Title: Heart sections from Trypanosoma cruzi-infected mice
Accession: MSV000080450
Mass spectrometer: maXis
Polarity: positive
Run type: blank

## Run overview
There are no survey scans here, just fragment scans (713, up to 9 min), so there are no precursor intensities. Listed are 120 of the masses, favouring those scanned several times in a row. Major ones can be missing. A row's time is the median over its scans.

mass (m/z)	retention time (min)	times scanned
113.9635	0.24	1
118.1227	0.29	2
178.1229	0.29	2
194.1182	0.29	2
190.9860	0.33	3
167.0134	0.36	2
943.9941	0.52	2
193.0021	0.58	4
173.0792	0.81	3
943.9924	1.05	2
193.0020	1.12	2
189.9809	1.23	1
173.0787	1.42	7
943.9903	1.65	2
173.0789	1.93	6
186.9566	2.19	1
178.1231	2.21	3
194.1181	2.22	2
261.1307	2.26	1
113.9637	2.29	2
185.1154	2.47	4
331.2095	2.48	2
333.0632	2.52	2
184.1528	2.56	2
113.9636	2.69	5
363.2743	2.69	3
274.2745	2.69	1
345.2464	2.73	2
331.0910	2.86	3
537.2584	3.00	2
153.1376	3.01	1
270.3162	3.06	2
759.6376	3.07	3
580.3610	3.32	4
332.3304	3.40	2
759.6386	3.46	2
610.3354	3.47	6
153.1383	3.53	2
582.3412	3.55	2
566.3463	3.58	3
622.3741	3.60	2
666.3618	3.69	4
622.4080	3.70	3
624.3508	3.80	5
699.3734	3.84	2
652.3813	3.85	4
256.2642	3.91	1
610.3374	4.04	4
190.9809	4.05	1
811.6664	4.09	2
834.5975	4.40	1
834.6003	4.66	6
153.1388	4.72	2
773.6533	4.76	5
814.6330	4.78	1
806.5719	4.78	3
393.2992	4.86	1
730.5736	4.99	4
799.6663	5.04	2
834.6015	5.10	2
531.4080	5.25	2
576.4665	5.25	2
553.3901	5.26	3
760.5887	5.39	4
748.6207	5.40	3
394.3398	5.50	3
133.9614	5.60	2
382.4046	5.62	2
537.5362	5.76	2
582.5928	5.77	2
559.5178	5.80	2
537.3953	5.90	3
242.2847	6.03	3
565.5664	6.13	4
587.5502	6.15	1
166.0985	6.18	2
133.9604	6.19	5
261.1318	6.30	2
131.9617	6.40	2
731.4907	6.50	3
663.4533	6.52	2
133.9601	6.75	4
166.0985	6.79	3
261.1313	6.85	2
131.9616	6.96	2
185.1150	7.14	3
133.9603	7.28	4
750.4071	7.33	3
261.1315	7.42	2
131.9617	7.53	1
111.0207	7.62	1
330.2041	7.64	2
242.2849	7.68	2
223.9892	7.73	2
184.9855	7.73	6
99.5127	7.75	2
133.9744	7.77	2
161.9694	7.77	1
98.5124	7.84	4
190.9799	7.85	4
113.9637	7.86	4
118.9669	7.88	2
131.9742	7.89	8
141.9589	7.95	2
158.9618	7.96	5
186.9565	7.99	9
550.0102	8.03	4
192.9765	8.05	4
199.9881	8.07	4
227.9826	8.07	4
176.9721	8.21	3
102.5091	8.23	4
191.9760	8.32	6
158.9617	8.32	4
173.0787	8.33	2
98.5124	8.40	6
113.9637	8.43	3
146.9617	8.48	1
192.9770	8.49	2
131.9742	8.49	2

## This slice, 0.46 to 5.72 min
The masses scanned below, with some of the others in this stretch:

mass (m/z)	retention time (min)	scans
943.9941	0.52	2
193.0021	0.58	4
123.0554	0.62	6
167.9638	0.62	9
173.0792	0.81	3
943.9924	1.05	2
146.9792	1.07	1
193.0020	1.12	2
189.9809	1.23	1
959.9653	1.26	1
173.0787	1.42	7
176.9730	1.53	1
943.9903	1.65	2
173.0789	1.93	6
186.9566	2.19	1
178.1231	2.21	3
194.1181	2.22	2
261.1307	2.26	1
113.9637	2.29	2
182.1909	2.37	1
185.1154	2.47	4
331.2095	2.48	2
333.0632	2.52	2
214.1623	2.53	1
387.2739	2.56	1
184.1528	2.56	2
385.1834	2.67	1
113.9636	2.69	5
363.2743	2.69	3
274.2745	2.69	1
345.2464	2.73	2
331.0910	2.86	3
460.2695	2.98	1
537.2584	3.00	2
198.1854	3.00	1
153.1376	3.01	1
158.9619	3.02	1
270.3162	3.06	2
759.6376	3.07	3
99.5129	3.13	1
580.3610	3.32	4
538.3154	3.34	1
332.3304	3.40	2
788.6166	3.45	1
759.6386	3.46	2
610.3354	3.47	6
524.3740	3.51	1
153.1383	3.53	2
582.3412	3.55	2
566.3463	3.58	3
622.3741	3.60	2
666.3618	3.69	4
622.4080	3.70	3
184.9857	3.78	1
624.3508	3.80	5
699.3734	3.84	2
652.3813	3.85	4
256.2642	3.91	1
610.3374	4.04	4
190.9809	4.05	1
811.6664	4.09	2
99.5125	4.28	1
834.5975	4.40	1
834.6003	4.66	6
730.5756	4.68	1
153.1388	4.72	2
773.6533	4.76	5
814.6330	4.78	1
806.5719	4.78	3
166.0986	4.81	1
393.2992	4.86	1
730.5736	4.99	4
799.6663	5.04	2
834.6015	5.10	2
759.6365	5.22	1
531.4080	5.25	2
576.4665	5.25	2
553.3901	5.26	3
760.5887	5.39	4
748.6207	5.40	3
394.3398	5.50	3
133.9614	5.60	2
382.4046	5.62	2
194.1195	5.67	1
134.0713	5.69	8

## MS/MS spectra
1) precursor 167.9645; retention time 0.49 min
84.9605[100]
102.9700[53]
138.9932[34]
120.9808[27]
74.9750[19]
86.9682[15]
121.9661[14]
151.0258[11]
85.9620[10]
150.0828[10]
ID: Reads as inorganic or metal-containing ion.

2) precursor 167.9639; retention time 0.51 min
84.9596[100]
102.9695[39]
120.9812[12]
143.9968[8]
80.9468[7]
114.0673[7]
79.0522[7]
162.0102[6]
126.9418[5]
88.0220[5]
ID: Reads as inorganic or metal-containing ion.

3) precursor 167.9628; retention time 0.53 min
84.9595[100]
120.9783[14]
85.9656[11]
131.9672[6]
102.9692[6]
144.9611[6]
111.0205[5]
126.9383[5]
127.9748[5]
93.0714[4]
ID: Reads as inorganic or metal-containing ion. This scan alone may not settle the call.

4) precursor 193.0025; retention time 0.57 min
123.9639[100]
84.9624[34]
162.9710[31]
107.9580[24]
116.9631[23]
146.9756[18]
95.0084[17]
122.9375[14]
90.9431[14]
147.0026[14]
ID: Unassigned.

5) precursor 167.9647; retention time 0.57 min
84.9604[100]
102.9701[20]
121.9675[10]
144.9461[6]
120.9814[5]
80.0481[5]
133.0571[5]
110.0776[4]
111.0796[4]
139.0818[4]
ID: Reads as inorganic or metal-containing ion. This scan alone may not settle the call.

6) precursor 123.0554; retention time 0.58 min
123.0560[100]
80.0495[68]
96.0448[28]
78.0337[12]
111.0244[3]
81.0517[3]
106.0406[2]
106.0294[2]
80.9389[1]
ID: Likely Nicotinamide, NC(=O)c1cccnc1 (C6H6N2O, [M+H]+). Likely class: Pyridines and derivatives.
Chance of each structure for C6H6N2O [M+H]+: Nicotinamide, NC(=O)c1cccnc1 90%; something else 10%
Peaks: 78.0337: C5H4N+ (CH3NO lost); 80.0495: C5H6N+ (HNCO lost); 96.0448: C5H6NO+ (HCN lost); 123.0560: C6H7N2O+ (precursor)

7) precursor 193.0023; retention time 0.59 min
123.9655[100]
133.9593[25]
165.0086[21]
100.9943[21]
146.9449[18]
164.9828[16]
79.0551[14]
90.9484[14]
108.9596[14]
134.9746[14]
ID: Precursor loses CO to 165.0086.

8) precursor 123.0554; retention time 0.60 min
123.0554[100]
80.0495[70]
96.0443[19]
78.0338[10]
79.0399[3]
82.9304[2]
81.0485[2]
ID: Likely Nicotinamide, NC(=O)c1cccnc1 (C6H6N2O, [M+H]+). Likely class: Pyridines and derivatives.
Chance of each structure for C6H6N2O [M+H]+: Nicotinamide, NC(=O)c1cccnc1 90%; something else 10%
Peaks: 78.0338: C5H4N+ (CH3NO lost); 80.0495: C5H6N+ (HNCO lost); 96.0443: C5H6NO+ (HCN lost); 123.0554: C6H7N2O+ (precursor)

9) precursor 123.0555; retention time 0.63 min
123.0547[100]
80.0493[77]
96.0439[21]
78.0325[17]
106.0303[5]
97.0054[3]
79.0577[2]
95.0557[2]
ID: Likely Nicotinamide, NC(=O)c1cccnc1 (C6H6N2O, [M+H]+). Likely class: Pyridines and derivatives.
Chance of each structure for C6H6N2O [M+H]+: Nicotinamide, NC(=O)c1cccnc1 89%; something else 11%
Peaks: 78.0325: C5H4N+ (CH3NO lost); 80.0493: C5H6N+ (HNCO lost); 96.0439: C5H6NO+ (HCN lost); 106.0303: C6H4NO+ (NH3 lost); 123.0547: C6H7N2O+ (precursor)

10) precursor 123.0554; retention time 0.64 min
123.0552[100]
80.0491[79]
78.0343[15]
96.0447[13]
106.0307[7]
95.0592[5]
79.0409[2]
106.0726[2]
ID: Likely Nicotinamide, NC(=O)c1cccnc1 (C6H6N2O, [M+H]+). Likely class: Pyridines and derivatives.
Chance of each structure for C6H6N2O [M+H]+: Nicotinamide, NC(=O)c1cccnc1 89%; something else 11%
Peaks: 78.0343: C5H4N+ (CH3NO lost); 80.0491: C5H6N+ (HNCO lost); 95.0592: C5H7N2+ (CO lost); 96.0447: C5H6NO+ (HCN lost); 123.0552: C6H7N2O+ (precursor)

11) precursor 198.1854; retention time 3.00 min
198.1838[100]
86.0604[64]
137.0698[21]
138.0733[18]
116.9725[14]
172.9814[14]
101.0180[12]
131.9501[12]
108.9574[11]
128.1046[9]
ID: Tentative composition C12H24NO+.

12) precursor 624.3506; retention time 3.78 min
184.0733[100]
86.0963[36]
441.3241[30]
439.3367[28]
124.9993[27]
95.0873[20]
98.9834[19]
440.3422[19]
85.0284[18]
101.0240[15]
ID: A weak lead: PS 23:1;O, C29H54NO11P, [M+H]+. This scan alone may not settle the call.
Peaks: 85.0284: C4H5O2+; 86.0963: C5H12N+; 95.0873: C7H11+; 98.9834: H4O4P+; 101.0240: C4H5O3+; 124.9993: C2H6O4P+; 184.0733: C5H15NO4P+; 439.3367: C26H48O3P+

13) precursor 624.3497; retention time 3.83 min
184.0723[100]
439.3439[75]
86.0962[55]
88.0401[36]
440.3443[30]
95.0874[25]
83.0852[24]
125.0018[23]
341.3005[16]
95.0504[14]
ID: A weak lead: PS 23:1;O, C29H54NO11P, [M+H]+. This scan alone may not settle the call.
Peaks: 83.0852: C6H11+; 86.0962: C5H12N+; 88.0401: C3H6NO2+; 95.0504: C6H7O+; 184.0723: C5H15NO4P+; 439.3439: C26H47O5+

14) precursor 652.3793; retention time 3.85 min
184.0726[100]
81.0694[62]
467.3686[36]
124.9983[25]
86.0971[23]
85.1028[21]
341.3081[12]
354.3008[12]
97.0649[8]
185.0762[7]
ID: Tentative composition C31H59NO11P+.
Peaks: 81.0694: C6H9+; 85.1028: C6H13+; 86.0971: C5H12N+; 97.0649: C6H9O+; 124.9983: C2H6O4P+; 184.0726: C5H15NO4P+; 354.3008: C21H40NO3+; 467.3686: C28H52O3P+

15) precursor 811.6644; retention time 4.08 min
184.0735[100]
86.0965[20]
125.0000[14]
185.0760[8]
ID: Probably SM 42:3;O2, C47H91N2O6P, as [M+H]+.
Peaks: 86.0965: C5H12N+; 125.0000: C2H6O4P+; 184.0735: C5H15NO4P+

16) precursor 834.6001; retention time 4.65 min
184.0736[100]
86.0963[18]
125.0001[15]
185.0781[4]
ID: PC 40:6, C48H84NO8P, [M+H]+; phosphatidylcholine by its class-specific fragments.
Peaks: 86.0963: C5H12N+; 125.0001: C2H6O4P+; 184.0736: C5H15NO4P+

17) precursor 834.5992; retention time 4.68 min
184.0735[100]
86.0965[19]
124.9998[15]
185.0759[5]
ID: Lipid: PC 40:6 (C48H84NO8P, [M+H]+).
Peaks: 86.0965: C5H12N+; 124.9998: C2H6O4P+; 184.0735: C5H15NO4P+

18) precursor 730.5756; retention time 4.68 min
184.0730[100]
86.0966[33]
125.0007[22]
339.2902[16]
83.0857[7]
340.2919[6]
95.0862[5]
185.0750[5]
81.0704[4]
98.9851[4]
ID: Composition C41H81NO7P+; not identified further. Likely class: Glycerophospholipids.
Peaks: 81.0704: C6H9+; 83.0857: C6H11+; 86.0966: C5H12N+; 95.0862: C7H11+; 98.9851: H4O4P+; 125.0007: C2H6O4P+; 184.0730: C5H15NO4P+; 339.2902: C21H39O3+

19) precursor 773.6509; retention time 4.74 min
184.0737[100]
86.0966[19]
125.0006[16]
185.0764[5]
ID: Lipid: SM 39:1;O2 (C44H89N2O6P, [M+H]+). Only the total of carbons and double bonds is known.
Peaks: 86.0966: C5H12N+; 125.0006: C2H6O4P+; 184.0737: C5H15NO4P+

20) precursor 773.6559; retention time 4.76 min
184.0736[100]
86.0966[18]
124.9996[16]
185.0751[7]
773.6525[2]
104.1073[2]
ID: Fragments are those of a sphingomyelin. Mass fits SM 39:1;O2, C44H89N2O6P, as [M+H]+.
Peaks: 86.0966: C5H12N+; 184.0736: C5H15NO4P+; 773.6525: C44H90N2O6P+ (precursor)

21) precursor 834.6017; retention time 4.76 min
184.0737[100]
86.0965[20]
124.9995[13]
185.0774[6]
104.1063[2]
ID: Fragments are those of a phosphatidylcholine. Mass fits PC 40:6, C48H84NO8P, as [M+H]+.
Peaks: 86.0965: C5H12N+; 124.9995: C2H6O4P+; 184.0737: C5H15NO4P+

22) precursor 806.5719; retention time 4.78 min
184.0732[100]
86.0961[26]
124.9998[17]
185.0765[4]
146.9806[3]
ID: [M+H]+ of PC 38:6, C46H80NO8P.
Peaks: 86.0961: C5H12N+; 124.9998: C2H6O4P+; 184.0732: C5H15NO4P+

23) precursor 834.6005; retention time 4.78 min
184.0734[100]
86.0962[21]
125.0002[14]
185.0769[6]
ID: Level 3: PC 40:6 | C48H84NO8P | [M+H]+.
Peaks: 86.0962: C5H12N+; 125.0002: C2H6O4P+; 184.0734: C5H15NO4P+

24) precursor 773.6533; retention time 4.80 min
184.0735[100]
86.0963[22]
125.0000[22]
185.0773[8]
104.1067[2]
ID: Level 3: SM 39:1;O2 | C44H89N2O6P | [M+H]+.
Peaks: 86.0963: C5H12N+; 125.0000: C2H6O4P+; 184.0735: C5H15NO4P+

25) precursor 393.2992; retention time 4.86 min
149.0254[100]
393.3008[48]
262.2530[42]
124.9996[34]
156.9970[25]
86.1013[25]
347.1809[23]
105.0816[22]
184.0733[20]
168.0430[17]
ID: Unassigned.

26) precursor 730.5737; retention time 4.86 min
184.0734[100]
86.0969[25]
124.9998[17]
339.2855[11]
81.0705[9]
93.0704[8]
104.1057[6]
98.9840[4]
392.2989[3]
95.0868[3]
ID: Composition C41H81NO7P+; not identified further. Likely class: Glycerophospholipids.
Peaks: 81.0705: C6H9+; 86.0969: C5H12N+; 93.0704: C7H9+; 104.1057: C5H14NO+; 124.9998: C2H6O4P+; 184.0734: C5H15NO4P+

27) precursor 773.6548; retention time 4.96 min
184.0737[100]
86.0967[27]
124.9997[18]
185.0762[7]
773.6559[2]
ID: sphingomyelin; SM 39:1;O2; C44H89N2O6P; [M+H]+.
Peaks: 86.0967: C5H12N+; 184.0737: C5H15NO4P+; 773.6559: C44H90N2O6P+ (precursor)

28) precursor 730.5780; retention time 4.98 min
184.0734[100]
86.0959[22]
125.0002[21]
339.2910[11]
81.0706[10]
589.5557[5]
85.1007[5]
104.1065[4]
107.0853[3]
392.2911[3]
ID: Composition C41H81NO7P+; not identified further. Likely class: Glycerophospholipids.
Peaks: 81.0706: C6H9+; 85.1007: C6H13+; 86.0959: C5H12N+; 104.1065: C5H14NO+; 125.0002: C2H6O4P+; 184.0734: C5H15NO4P+; 339.2910: C21H39O3+; 589.5557: C39H73O3+

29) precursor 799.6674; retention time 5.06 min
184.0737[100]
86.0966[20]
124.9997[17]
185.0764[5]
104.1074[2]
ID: Level 3: SM 41:2;O2 | C46H91N2O6P | [M+H]+. Sum composition; the individual chains are not resolved.
Peaks: 86.0966: C5H12N+; 184.0737: C5H15NO4P+

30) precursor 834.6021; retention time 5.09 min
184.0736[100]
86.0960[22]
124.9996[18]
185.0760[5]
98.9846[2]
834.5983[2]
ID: Level 3: PC 40:6 | C48H84NO8P | [M+H]+.
Peaks: 86.0960: C5H12N+; 124.9996: C2H6O4P+; 184.0736: C5H15NO4P+; 834.5983: C48H85NO8P+ (precursor)

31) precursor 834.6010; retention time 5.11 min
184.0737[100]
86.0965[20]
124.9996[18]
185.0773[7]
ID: PC 40:6, C48H84NO8P, [M+H]+; phosphatidylcholine by its class-specific fragments.
Peaks: 86.0965: C5H12N+; 124.9996: C2H6O4P+; 184.0737: C5H15NO4P+

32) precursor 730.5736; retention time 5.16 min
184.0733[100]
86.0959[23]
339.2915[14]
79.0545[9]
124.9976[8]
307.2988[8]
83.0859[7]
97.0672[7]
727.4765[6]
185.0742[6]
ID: Composition C41H81NO7P+; not identified further. Likely class: Glycerophospholipids.
Peaks: 79.0545: C6H7+; 83.0859: C6H11+; 86.0959: C5H12N+; 184.0733: C5H15NO4P+; 307.2988: C21H39O+; 339.2915: C21H39O3+

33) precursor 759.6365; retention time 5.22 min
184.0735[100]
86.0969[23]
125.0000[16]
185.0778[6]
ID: SM 38:1;O2, C43H87N2O6P, [M+H]+; sphingomyelin by its class-specific fragments.
Peaks: 86.0969: C5H12N+; 184.0735: C5H15NO4P+

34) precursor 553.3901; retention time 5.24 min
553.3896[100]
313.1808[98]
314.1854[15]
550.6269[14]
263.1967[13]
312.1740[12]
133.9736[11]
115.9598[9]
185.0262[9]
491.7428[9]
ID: C30H58NaO5S+; most likely C30H58O5S as [M+Na]+. No structure assigned. Likely class: Carboxylic acids and derivatives. This ion alone may not settle the call.
Peaks: 263.1967: C15H28NaO2+; 553.3896: C30H58NaO5S+ (precursor)

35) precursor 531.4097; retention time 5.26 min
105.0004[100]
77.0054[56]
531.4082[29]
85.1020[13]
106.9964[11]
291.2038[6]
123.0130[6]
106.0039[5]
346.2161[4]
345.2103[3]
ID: Elutes with scan 34, and the two masses fit one molecule, C30H58O5S, as [M+Na]+ there and [M+H]+ here. The ion is then C30H59O5S+.
Peaks: 77.0054: C2H5OS+; 85.1020: C6H13+; 105.0004: C3H5O2S+; 531.4082: C30H59O5S+ (precursor)

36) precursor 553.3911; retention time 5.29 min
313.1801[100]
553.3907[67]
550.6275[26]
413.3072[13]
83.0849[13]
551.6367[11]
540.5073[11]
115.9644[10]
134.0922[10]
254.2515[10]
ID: C30H58NaO5S+; most likely C30H58O5S as [M+Na]+. No structure assigned. Likely class: Carboxylic acids and derivatives. This ion alone may not settle the call.
Peaks: 83.0849: C6H11+; 313.1801: C15H30NaO3S+; 553.3907: C30H58NaO5S+ (precursor)

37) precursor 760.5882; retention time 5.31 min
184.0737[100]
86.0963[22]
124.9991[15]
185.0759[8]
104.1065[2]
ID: Fragments are those of a phosphatidylcholine. Mass fits PC 34:1, C42H82NO8P, as [M+H]+.
Peaks: 86.0963: C5H12N+; 124.9991: C2H6O4P+; 184.0737: C5H15NO4P+

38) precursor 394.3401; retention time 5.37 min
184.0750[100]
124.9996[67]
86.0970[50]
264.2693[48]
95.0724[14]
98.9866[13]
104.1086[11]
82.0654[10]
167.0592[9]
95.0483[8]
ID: Unknown.

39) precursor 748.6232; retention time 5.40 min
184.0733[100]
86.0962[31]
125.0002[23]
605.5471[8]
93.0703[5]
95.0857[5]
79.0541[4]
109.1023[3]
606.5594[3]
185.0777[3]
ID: Level 3: PC O-34:0 | C42H86NO7P | [M+H]+.
Peaks: 86.0962: C5H12N+; 93.0703: C7H9+; 95.0857: C7H11+; 125.0002: C2H6O4P+; 184.0733: C5H15NO4P+

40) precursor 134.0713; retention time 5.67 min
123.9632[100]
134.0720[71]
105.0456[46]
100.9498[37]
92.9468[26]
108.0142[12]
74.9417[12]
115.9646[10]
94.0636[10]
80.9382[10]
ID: Tentative composition C7H8N3+. This scan alone may not settle the call. Much of the strong signal is not assigned to this ion.

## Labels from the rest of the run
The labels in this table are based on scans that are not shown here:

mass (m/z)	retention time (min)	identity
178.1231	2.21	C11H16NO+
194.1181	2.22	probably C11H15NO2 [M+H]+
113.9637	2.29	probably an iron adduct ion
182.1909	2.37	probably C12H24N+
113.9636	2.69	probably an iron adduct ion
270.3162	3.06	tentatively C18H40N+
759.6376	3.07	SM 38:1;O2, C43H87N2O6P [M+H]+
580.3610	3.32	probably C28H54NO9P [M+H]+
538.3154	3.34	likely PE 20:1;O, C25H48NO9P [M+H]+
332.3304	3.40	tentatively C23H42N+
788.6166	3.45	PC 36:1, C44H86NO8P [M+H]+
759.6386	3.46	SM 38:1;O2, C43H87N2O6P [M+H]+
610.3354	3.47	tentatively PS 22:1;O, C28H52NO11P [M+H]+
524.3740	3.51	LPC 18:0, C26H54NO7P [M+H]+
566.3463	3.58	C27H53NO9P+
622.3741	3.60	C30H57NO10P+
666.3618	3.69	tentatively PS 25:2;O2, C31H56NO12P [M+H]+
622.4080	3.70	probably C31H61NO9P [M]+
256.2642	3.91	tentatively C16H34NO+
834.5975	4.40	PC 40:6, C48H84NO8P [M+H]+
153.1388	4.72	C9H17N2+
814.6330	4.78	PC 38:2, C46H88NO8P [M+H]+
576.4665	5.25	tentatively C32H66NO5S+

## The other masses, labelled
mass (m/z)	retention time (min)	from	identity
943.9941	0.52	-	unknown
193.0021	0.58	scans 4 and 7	unknown
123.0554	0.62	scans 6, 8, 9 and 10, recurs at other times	likely Nicotinamide, C6H6N2O [M+H]+ (perhaps background, or a peak's tail)
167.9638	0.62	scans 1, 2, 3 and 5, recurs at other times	probably an inorganic or metal-containing ion (perhaps background, or a peak's tail)
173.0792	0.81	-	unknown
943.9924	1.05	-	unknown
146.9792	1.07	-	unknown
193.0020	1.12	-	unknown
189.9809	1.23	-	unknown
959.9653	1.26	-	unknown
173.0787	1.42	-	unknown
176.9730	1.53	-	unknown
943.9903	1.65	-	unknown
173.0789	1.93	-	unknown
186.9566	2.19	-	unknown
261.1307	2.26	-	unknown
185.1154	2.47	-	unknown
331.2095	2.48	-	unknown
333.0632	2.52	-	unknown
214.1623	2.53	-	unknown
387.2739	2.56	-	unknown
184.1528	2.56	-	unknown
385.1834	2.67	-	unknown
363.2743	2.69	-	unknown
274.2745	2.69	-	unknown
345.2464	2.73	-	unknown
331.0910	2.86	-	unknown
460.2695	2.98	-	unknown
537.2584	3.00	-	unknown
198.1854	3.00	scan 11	tentatively C12H24NO+
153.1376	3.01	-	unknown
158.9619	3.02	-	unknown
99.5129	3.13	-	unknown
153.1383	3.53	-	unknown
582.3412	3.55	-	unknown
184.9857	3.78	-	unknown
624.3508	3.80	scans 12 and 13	tentatively PS 23:1;O, C29H54NO11P [M+H]+
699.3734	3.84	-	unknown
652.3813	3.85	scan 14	tentatively C31H59NO11P+
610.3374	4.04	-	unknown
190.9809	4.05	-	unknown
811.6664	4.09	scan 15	likely SM 42:3;O2, C47H91N2O6P [M+H]+
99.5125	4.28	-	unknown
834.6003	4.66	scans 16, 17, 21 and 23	PC 40:6, C48H84NO8P [M+H]+
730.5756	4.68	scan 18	C41H81NO7P+
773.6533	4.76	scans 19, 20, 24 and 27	SM 39:1;O2, C44H89N2O6P [M+H]+
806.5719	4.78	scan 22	PC 38:6, C46H80NO8P [M+H]+
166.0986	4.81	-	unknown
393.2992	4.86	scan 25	unknown
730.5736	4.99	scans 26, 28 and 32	C41H81NO7P+
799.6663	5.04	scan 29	SM 41:2;O2, C46H91N2O6P [M+H]+
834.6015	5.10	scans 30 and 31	PC 40:6, C48H84NO8P [M+H]+
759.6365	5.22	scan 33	SM 38:1;O2, C43H87N2O6P [M+H]+
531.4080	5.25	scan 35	probably C30H58O5S [M+H]+
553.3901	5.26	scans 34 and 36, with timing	probably [M+Na]+ of the molecule that gives 531.4080 (C30H58O5S)
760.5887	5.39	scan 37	PC 34:1, C42H82NO8P [M+H]+
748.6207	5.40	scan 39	PC O-34:0, C42H86NO7P [M+H]+
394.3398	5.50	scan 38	unknown
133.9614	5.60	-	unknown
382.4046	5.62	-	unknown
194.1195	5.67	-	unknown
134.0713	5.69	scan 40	tentatively C7H8N3+ (the spectrum may be mixed)

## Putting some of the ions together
- At 5.25 min, 2 masses probably come from one molecule, C30H58O5S: 531.4080 [M+H]+ and 553.3901 [M+Na]+.